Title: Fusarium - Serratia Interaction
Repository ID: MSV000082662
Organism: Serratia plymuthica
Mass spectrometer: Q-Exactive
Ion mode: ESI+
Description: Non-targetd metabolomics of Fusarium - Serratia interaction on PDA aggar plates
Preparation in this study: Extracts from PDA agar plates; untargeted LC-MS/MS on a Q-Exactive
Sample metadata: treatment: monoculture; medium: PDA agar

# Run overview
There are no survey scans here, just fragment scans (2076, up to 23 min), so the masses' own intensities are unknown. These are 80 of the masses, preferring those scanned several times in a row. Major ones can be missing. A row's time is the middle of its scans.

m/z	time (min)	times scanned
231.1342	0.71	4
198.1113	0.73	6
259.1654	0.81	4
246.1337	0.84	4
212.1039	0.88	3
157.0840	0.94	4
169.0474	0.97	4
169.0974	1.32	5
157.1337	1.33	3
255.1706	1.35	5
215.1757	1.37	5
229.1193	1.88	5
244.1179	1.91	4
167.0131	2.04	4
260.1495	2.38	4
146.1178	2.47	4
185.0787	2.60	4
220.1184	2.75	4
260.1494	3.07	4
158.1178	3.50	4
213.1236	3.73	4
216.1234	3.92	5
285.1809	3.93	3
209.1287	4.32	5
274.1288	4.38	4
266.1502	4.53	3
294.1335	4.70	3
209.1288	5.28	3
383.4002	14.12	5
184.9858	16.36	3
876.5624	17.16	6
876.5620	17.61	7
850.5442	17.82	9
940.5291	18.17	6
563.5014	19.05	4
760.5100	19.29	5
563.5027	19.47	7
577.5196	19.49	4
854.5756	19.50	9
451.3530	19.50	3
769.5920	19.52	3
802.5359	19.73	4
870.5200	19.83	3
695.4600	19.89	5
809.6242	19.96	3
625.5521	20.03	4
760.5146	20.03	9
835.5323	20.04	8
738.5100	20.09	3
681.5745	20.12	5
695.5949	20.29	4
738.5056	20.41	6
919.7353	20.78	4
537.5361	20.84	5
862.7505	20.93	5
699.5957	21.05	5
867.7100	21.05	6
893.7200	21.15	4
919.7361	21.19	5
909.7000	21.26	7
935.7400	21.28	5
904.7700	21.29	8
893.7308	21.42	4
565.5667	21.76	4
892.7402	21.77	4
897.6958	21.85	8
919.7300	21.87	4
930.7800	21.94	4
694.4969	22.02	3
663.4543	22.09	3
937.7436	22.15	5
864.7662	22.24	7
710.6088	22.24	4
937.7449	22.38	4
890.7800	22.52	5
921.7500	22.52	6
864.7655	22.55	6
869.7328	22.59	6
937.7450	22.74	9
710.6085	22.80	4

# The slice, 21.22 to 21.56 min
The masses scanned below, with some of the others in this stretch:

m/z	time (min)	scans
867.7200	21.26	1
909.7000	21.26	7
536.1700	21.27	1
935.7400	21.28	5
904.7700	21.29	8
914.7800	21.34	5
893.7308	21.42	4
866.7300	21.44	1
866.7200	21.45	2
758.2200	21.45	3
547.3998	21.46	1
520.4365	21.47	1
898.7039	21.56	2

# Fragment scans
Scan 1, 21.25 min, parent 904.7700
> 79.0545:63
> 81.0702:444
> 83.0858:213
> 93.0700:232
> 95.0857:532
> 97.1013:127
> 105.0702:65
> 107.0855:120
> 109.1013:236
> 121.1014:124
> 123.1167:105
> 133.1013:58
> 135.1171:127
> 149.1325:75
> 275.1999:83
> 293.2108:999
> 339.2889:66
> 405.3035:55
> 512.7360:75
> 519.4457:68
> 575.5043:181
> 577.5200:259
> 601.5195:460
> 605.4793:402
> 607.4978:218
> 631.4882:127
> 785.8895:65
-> Fragments with one fitting formula: 149.1325 C11H17+, 135.1171 C10H15+, 133.1013 C10H13+, 123.1167 C9H15+, 121.1014 C9H13+, 109.1013 C8H13+, 107.0855 C8H11+, 105.0702 C8H9+, 97.1013 C7H13+, 95.0857 C7H11+, 93.0700 C7H9+, 83.0858 C6H11+, 81.0702 C6H9+, 79.0545 C6H7+.

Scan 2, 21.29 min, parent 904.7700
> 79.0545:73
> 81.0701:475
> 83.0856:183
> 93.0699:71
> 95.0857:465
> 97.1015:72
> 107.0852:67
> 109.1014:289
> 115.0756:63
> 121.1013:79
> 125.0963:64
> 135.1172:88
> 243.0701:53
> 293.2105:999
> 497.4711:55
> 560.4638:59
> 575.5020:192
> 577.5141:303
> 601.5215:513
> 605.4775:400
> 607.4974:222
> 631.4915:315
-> Fragments with one fitting formula: 135.1172 C10H15+, 125.0963 C8H13O+, 121.1013 C9H13+, 115.0756 C6H11O2+, 109.1014 C8H13+, 107.0852 C8H11+, 97.1015 C7H13+, 95.0857 C7H11+, 93.0699 C7H9+, 83.0856 C6H11+, 81.0701 C6H9+, 79.0545 C6H7+.

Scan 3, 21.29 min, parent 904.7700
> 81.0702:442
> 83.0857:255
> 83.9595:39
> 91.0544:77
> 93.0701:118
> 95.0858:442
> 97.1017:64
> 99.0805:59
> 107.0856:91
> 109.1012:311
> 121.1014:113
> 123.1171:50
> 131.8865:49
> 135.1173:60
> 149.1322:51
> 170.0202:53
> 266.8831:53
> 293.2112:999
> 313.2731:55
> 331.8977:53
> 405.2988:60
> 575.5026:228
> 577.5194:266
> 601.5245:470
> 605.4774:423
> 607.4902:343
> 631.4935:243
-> Fragments with one fitting formula: 149.1322 C11H17+, 135.1173 C10H15+, 123.1171 C9H15+, 121.1014 C9H13+, 109.1012 C8H13+, 107.0856 C8H11+, 99.0805 C6H11O+, 97.1017 C7H13+, 95.0858 C7H11+, 93.0701 C7H9+, 91.0544 C7H7+, 83.0857 C6H11+, 81.0702 C6H9+.

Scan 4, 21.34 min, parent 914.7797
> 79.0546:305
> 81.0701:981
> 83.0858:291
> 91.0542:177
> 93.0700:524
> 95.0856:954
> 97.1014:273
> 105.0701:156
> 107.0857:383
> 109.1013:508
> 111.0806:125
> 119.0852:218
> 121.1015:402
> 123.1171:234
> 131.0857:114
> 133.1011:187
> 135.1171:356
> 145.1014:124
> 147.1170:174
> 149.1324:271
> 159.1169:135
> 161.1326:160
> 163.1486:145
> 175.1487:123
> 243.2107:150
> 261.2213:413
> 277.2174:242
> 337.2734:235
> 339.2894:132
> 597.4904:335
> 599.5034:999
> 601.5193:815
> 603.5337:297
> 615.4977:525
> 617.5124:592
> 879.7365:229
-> Ion formula C57H104NO7+; adduct and structure open. Likely class: Glycerolipids.
Fragment ions: 79.0546 C6H7+ | 81.0701 C6H9+ | 83.0858 C6H11+ | 91.0542 C7H7+ | 93.0700 C7H9+ | 95.0856 C7H11+ | 97.1014 C7H13+ | 105.0701 C8H9+ | 107.0857 C8H11+ | 109.1013 C8H13+ | 111.0806 C7H11O+ | 119.0852 C9H11+ | 121.1015 C9H13+ | 123.1171 C9H15+ | 131.0857 C10H11+ | 133.1011 C10H13+ | 135.1171 C10H15+ | 145.1014 C11H13+ | 147.1170 C11H15+ | 149.1324 C11H17+ | 159.1169 C12H15+ | 161.1326 C12H17+ | 163.1486 C12H19+ | 175.1487 C13H19+ | 243.2107 C18H27+ | 261.2213 C18H29O+ | 277.2174 C18H29O2+ | 337.2734 C21H37O3+ | 339.2894 C21H39O3+ | 597.4904 C39H65O4+ | 599.5034 C39H67O4+ | 601.5193 C39H69O4+ | 603.5337 C39H71O4+ | 615.4977 C39H67O5+ | 617.5124 C39H69O5+

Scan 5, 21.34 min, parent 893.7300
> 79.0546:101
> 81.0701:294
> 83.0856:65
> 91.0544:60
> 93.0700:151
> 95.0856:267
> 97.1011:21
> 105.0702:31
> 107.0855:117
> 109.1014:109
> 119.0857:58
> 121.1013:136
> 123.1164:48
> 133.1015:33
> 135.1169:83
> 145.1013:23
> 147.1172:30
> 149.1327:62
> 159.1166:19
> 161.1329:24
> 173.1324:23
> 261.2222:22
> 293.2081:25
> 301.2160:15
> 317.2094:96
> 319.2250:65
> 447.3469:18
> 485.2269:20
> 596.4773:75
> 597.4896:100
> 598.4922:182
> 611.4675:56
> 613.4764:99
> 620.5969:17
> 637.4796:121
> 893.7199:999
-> Fragments with one fitting formula: 173.1324 C13H17+, 161.1329 C12H17+, 159.1166 C12H15+, 149.1327 C11H17+, 147.1172 C11H15+, 145.1013 C11H13+, 135.1169 C10H15+, 133.1015 C10H13+, 123.1164 C9H15+, 121.1013 C9H13+, 119.0857 C9H11+, 109.1014 C8H13+, 107.0855 C8H11+, 105.0702 C8H9+, 97.1011 C7H13+, 95.0856 C7H11+, 93.0700 C7H9+, 91.0544 C7H7+, 83.0856 C6H11+, 81.0701 C6H9+, 79.0546 C6H7+.

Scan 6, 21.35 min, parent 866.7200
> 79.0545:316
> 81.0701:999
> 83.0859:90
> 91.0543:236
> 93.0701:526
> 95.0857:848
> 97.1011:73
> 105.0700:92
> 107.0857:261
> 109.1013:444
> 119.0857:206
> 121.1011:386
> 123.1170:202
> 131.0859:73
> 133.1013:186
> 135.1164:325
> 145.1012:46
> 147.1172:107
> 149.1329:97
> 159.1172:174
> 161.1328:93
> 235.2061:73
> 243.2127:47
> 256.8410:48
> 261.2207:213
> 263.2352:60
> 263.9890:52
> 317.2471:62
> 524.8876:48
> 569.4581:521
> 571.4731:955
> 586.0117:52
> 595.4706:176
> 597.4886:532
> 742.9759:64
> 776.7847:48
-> Level 3: TG 52:7 | C55H92O6 | [M+NH4]+.
Fragment ions: 79.0545 C6H7+ | 81.0701 C6H9+ | 83.0859 C6H11+ | 91.0543 C7H7+ | 93.0701 C7H9+ | 95.0857 C7H11+ | 97.1011 C7H13+ | 105.0700 C8H9+ | 107.0857 C8H11+ | 109.1013 C8H13+ | 119.0857 C9H11+ | 121.1011 C9H13+ | 123.1170 C9H15+ | 131.0859 C10H11+ | 133.1013 C10H13+ | 135.1164 C10H15+ | 145.1012 C11H13+ | 147.1172 C11H15+ | 149.1329 C11H17+ | 159.1172 C12H15+ | 161.1328 C12H17+ | 235.2061 C16H27O+ | 261.2207 C18H29O+ | 317.2471 C21H33O2+ | 569.4581 C37H61O4+ | 571.4731 C37H63O4+ | 595.4706 C39H63O4+ | 597.4886 C39H65O4+

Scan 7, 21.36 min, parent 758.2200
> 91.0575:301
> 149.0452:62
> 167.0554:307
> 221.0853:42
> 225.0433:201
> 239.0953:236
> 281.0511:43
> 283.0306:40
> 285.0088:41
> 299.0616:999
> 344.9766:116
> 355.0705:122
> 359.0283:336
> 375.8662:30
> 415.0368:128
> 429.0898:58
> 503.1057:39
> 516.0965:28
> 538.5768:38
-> Likely siloxane background ion.

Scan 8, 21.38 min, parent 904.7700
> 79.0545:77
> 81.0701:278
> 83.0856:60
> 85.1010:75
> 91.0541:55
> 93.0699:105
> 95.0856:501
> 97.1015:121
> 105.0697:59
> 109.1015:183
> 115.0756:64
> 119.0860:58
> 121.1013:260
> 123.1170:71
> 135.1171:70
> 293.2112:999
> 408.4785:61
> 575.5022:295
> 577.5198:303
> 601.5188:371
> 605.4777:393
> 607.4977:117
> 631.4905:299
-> Fragments with one fitting formula: 135.1171 C10H15+, 123.1170 C9H15+, 121.1013 C9H13+, 119.0860 C9H11+, 115.0756 C6H11O2+, 109.1015 C8H13+, 105.0697 C8H9+, 97.1015 C7H13+, 95.0856 C7H11+, 93.0699 C7H9+, 91.0541 C7H7+, 85.1010 C6H13+, 83.0856 C6H11+, 81.0701 C6H9+, 79.0545 C6H7+.

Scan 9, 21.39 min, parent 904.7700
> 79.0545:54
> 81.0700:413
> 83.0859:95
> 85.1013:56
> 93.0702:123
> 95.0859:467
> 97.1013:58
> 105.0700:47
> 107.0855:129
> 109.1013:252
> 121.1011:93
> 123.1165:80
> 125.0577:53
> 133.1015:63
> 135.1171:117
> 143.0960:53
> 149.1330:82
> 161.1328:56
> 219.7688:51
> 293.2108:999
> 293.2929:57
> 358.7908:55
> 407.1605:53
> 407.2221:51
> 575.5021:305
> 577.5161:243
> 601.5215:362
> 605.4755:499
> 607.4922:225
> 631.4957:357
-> Fragments with one fitting formula: 161.1328 C12H17+, 149.1330 C11H17+, 135.1171 C10H15+, 133.1015 C10H13+, 123.1165 C9H15+, 121.1011 C9H13+, 109.1013 C8H13+, 107.0855 C8H11+, 97.1013 C7H13+, 95.0859 C7H11+, 93.0702 C7H9+, 85.1013 C6H13+, 83.0859 C6H11+, 81.0700 C6H9+, 79.0545 C6H7+.

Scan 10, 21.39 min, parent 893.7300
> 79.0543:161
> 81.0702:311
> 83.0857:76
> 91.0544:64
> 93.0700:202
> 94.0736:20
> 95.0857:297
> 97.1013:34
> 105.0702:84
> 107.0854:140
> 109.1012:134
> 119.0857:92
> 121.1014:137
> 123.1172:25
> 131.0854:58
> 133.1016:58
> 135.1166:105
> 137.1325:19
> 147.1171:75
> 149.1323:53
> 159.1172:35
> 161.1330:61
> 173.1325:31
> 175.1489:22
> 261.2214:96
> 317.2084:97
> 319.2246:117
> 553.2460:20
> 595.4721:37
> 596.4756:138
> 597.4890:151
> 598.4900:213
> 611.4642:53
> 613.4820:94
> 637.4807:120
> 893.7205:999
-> Fragments with one fitting formula: 173.1325 C13H17+, 161.1330 C12H17+, 159.1172 C12H15+, 149.1323 C11H17+, 147.1171 C11H15+, 137.1325 C10H17+, 135.1166 C10H15+, 133.1016 C10H13+, 131.0854 C10H11+, 123.1172 C9H15+, 121.1014 C9H13+, 119.0857 C9H11+, 109.1012 C8H13+, 107.0854 C8H11+, 105.0702 C8H9+, 97.1013 C7H13+, 95.0857 C7H11+, 93.0700 C7H9+, 91.0544 C7H7+, 83.0857 C6H11+, 81.0702 C6H9+, 79.0543 C6H7+.

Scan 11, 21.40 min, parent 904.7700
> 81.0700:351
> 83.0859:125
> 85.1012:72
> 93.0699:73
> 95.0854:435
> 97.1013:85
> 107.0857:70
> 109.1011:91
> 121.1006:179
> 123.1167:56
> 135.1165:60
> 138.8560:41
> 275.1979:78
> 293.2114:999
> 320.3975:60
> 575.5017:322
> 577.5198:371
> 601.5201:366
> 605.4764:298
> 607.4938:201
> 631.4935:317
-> Fragments with one fitting formula: 135.1165 C10H15+, 123.1167 C9H15+, 121.1006 C9H13+, 109.1011 C8H13+, 107.0857 C8H11+, 97.1013 C7H13+, 95.0854 C7H11+, 93.0699 C7H9+, 85.1012 C6H13+, 83.0859 C6H11+, 81.0700 C6H9+.

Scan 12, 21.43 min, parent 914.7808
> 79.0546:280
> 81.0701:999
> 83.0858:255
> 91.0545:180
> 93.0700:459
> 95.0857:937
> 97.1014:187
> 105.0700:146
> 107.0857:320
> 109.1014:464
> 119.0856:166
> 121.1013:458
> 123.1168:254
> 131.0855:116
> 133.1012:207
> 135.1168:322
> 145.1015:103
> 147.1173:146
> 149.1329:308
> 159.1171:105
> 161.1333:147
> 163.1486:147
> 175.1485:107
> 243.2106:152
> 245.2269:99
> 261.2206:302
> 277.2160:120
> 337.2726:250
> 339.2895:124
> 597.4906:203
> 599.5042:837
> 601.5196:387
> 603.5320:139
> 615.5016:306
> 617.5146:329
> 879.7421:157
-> Likely formula C57H100O7 ([M+NH4]+, ion C57H104NO7+). Likely class: Glycerolipids.
Fragment ions: 79.0546 C6H7+ | 81.0701 C6H9+ | 83.0858 C6H11+ | 91.0545 C7H7+ | 93.0700 C7H9+ | 95.0857 C7H11+ | 97.1014 C7H13+ | 105.0700 C8H9+ | 107.0857 C8H11+ | 109.1014 C8H13+ | 119.0856 C9H11+ | 121.1013 C9H13+ | 123.1168 C9H15+ | 131.0855 C10H11+ | 133.1012 C10H13+ | 135.1168 C10H15+ | 145.1015 C11H13+ | 147.1173 C11H15+ | 149.1329 C11H17+ | 159.1171 C12H15+ | 161.1333 C12H17+ | 163.1486 C12H19+ | 175.1485 C13H19+ | 243.2106 C18H27+ | 245.2269 C18H29+ | 261.2206 C18H29O+ | 277.2160 C18H29O2+ | 337.2726 C21H37O3+ | 339.2895 C21H39O3+ | 597.4906 C39H65O4+ | 599.5042 C39H67O4+ | 601.5196 C39H69O4+ | 615.5016 C39H67O5+ | 617.5146 C39H69O5+ | 879.7421 C57H99O6+ (loss of H2O + NH3)

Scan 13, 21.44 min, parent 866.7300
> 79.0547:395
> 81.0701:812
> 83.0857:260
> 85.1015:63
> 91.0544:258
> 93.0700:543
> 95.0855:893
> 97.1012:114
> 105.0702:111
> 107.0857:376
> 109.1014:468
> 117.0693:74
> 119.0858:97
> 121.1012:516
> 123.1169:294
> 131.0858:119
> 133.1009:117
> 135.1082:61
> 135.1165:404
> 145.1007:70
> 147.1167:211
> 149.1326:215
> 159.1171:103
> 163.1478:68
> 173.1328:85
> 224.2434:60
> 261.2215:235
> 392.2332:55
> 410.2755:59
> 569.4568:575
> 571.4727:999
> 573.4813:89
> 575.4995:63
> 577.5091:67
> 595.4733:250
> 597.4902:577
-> Likely formula C55H92O6 ([M+NH4]+, ion C55H96NO6+).
Fragment ions: 79.0547 C6H7+ | 81.0701 C6H9+ | 83.0857 C6H11+ | 85.1015 C6H13+ | 91.0544 C7H7+ | 93.0700 C7H9+ | 95.0855 C7H11+ | 97.1012 C7H13+ | 105.0702 C8H9+ | 107.0857 C8H11+ | 109.1014 C8H13+ | 117.0693 C9H9+ | 119.0858 C9H11+ | 121.1012 C9H13+ | 123.1169 C9H15+ | 131.0858 C10H11+ | 133.1009 C10H13+ | 135.1165 C10H15+ | 145.1007 C11H13+ | 147.1167 C11H15+ | 149.1326 C11H17+ | 159.1171 C12H15+ | 163.1478 C12H19+ | 173.1328 C13H17+ | 261.2215 C18H29O+ | 569.4568 C37H61O4+ | 571.4727 C37H63O4+ | 595.4733 C39H63O4+ | 597.4902 C39H65O4+

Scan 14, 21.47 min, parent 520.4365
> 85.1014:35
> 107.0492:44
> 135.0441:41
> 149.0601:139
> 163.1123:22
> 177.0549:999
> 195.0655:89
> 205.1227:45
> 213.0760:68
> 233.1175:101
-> Likely formula C32H54O4 ([M+NH4]+, ion C32H58NO4+).
Fragment ions: 107.0492 C7H7O+ | 135.0441 C8H7O2+ | 149.0601 C9H9O2+ | 177.0549 C10H9O3+ | 195.0655 C10H11O4+ | 205.1227 C13H17O2+ | 233.1175 C14H17O3+

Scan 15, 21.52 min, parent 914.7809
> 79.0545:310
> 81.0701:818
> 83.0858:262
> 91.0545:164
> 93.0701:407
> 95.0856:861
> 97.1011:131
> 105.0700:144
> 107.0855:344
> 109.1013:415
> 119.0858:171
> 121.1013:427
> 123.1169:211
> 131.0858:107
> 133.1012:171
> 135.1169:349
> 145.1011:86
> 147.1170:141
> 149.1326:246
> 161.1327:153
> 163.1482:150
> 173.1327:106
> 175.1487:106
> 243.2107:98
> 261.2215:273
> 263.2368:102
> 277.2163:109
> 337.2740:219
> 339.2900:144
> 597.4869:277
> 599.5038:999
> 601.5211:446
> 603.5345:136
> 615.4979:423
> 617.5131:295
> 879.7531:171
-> Likely formula C57H100O7 ([M+NH4]+, ion C57H104NO7+). Likely class: Glycerolipids.
Fragment ions: 79.0545 C6H7+ | 81.0701 C6H9+ | 83.0858 C6H11+ | 91.0545 C7H7+ | 93.0701 C7H9+ | 95.0856 C7H11+ | 97.1011 C7H13+ | 105.0700 C8H9+ | 107.0855 C8H11+ | 109.1013 C8H13+ | 119.0858 C9H11+ | 121.1013 C9H13+ | 123.1169 C9H15+ | 131.0858 C10H11+ | 133.1012 C10H13+ | 135.1169 C10H15+ | 145.1011 C11H13+ | 147.1170 C11H15+ | 149.1326 C11H17+ | 161.1327 C12H17+ | 163.1482 C12H19+ | 173.1327 C13H17+ | 175.1487 C13H19+ | 243.2107 C18H27+ | 261.2215 C18H29O+ | 263.2368 C18H31O+ | 277.2163 C18H29O2+ | 337.2740 C21H37O3+ | 339.2900 C21H39O3+ | 597.4869 C39H65O4+ | 599.5038 C39H67O4+ | 601.5211 C39H69O4+ | 603.5345 C39H71O4+ | 615.4979 C39H67O5+ | 617.5131 C39H69O5+

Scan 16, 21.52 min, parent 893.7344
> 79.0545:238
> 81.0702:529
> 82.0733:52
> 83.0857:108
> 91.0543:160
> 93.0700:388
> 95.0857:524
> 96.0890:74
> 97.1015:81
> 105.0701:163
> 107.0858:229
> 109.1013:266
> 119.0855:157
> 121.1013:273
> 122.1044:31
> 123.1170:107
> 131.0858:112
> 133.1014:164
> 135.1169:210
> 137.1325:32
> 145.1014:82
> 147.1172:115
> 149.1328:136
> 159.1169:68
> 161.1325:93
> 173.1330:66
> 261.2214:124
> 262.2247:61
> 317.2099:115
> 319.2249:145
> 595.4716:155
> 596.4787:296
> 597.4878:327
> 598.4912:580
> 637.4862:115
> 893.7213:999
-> Fragments with one fitting formula: 173.1330 C13H17+, 161.1325 C12H17+, 159.1169 C12H15+, 149.1328 C11H17+, 147.1172 C11H15+, 145.1014 C11H13+, 137.1325 C10H17+, 135.1169 C10H15+, 133.1014 C10H13+, 131.0858 C10H11+, 123.1170 C9H15+, 121.1013 C9H13+, 119.0855 C9H11+, 109.1013 C8H13+, 107.0858 C8H11+, 105.0701 C8H9+, 97.1015 C7H13+, 95.0857 C7H11+, 93.0700 C7H9+, 91.0543 C7H7+, 83.0857 C6H11+, 81.0702 C6H9+, 79.0545 C6H7+.

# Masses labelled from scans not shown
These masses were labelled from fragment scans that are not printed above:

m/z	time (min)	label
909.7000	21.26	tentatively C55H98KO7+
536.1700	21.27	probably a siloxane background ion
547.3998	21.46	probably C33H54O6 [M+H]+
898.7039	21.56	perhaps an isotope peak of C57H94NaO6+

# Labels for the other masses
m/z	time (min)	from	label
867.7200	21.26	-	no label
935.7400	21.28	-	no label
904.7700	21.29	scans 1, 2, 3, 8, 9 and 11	no label
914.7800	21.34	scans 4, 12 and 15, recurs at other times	probably C57H100O7 [M+NH4]+ (perhaps background, or a peak's tail)
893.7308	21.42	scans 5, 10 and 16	no label
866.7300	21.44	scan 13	probably C55H92O6 [M+NH4]+
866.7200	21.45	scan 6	TG 52:7, C55H92O6 [M+NH4]+
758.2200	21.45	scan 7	probably a siloxane background ion
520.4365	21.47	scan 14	probably C32H54O4 [M+NH4]+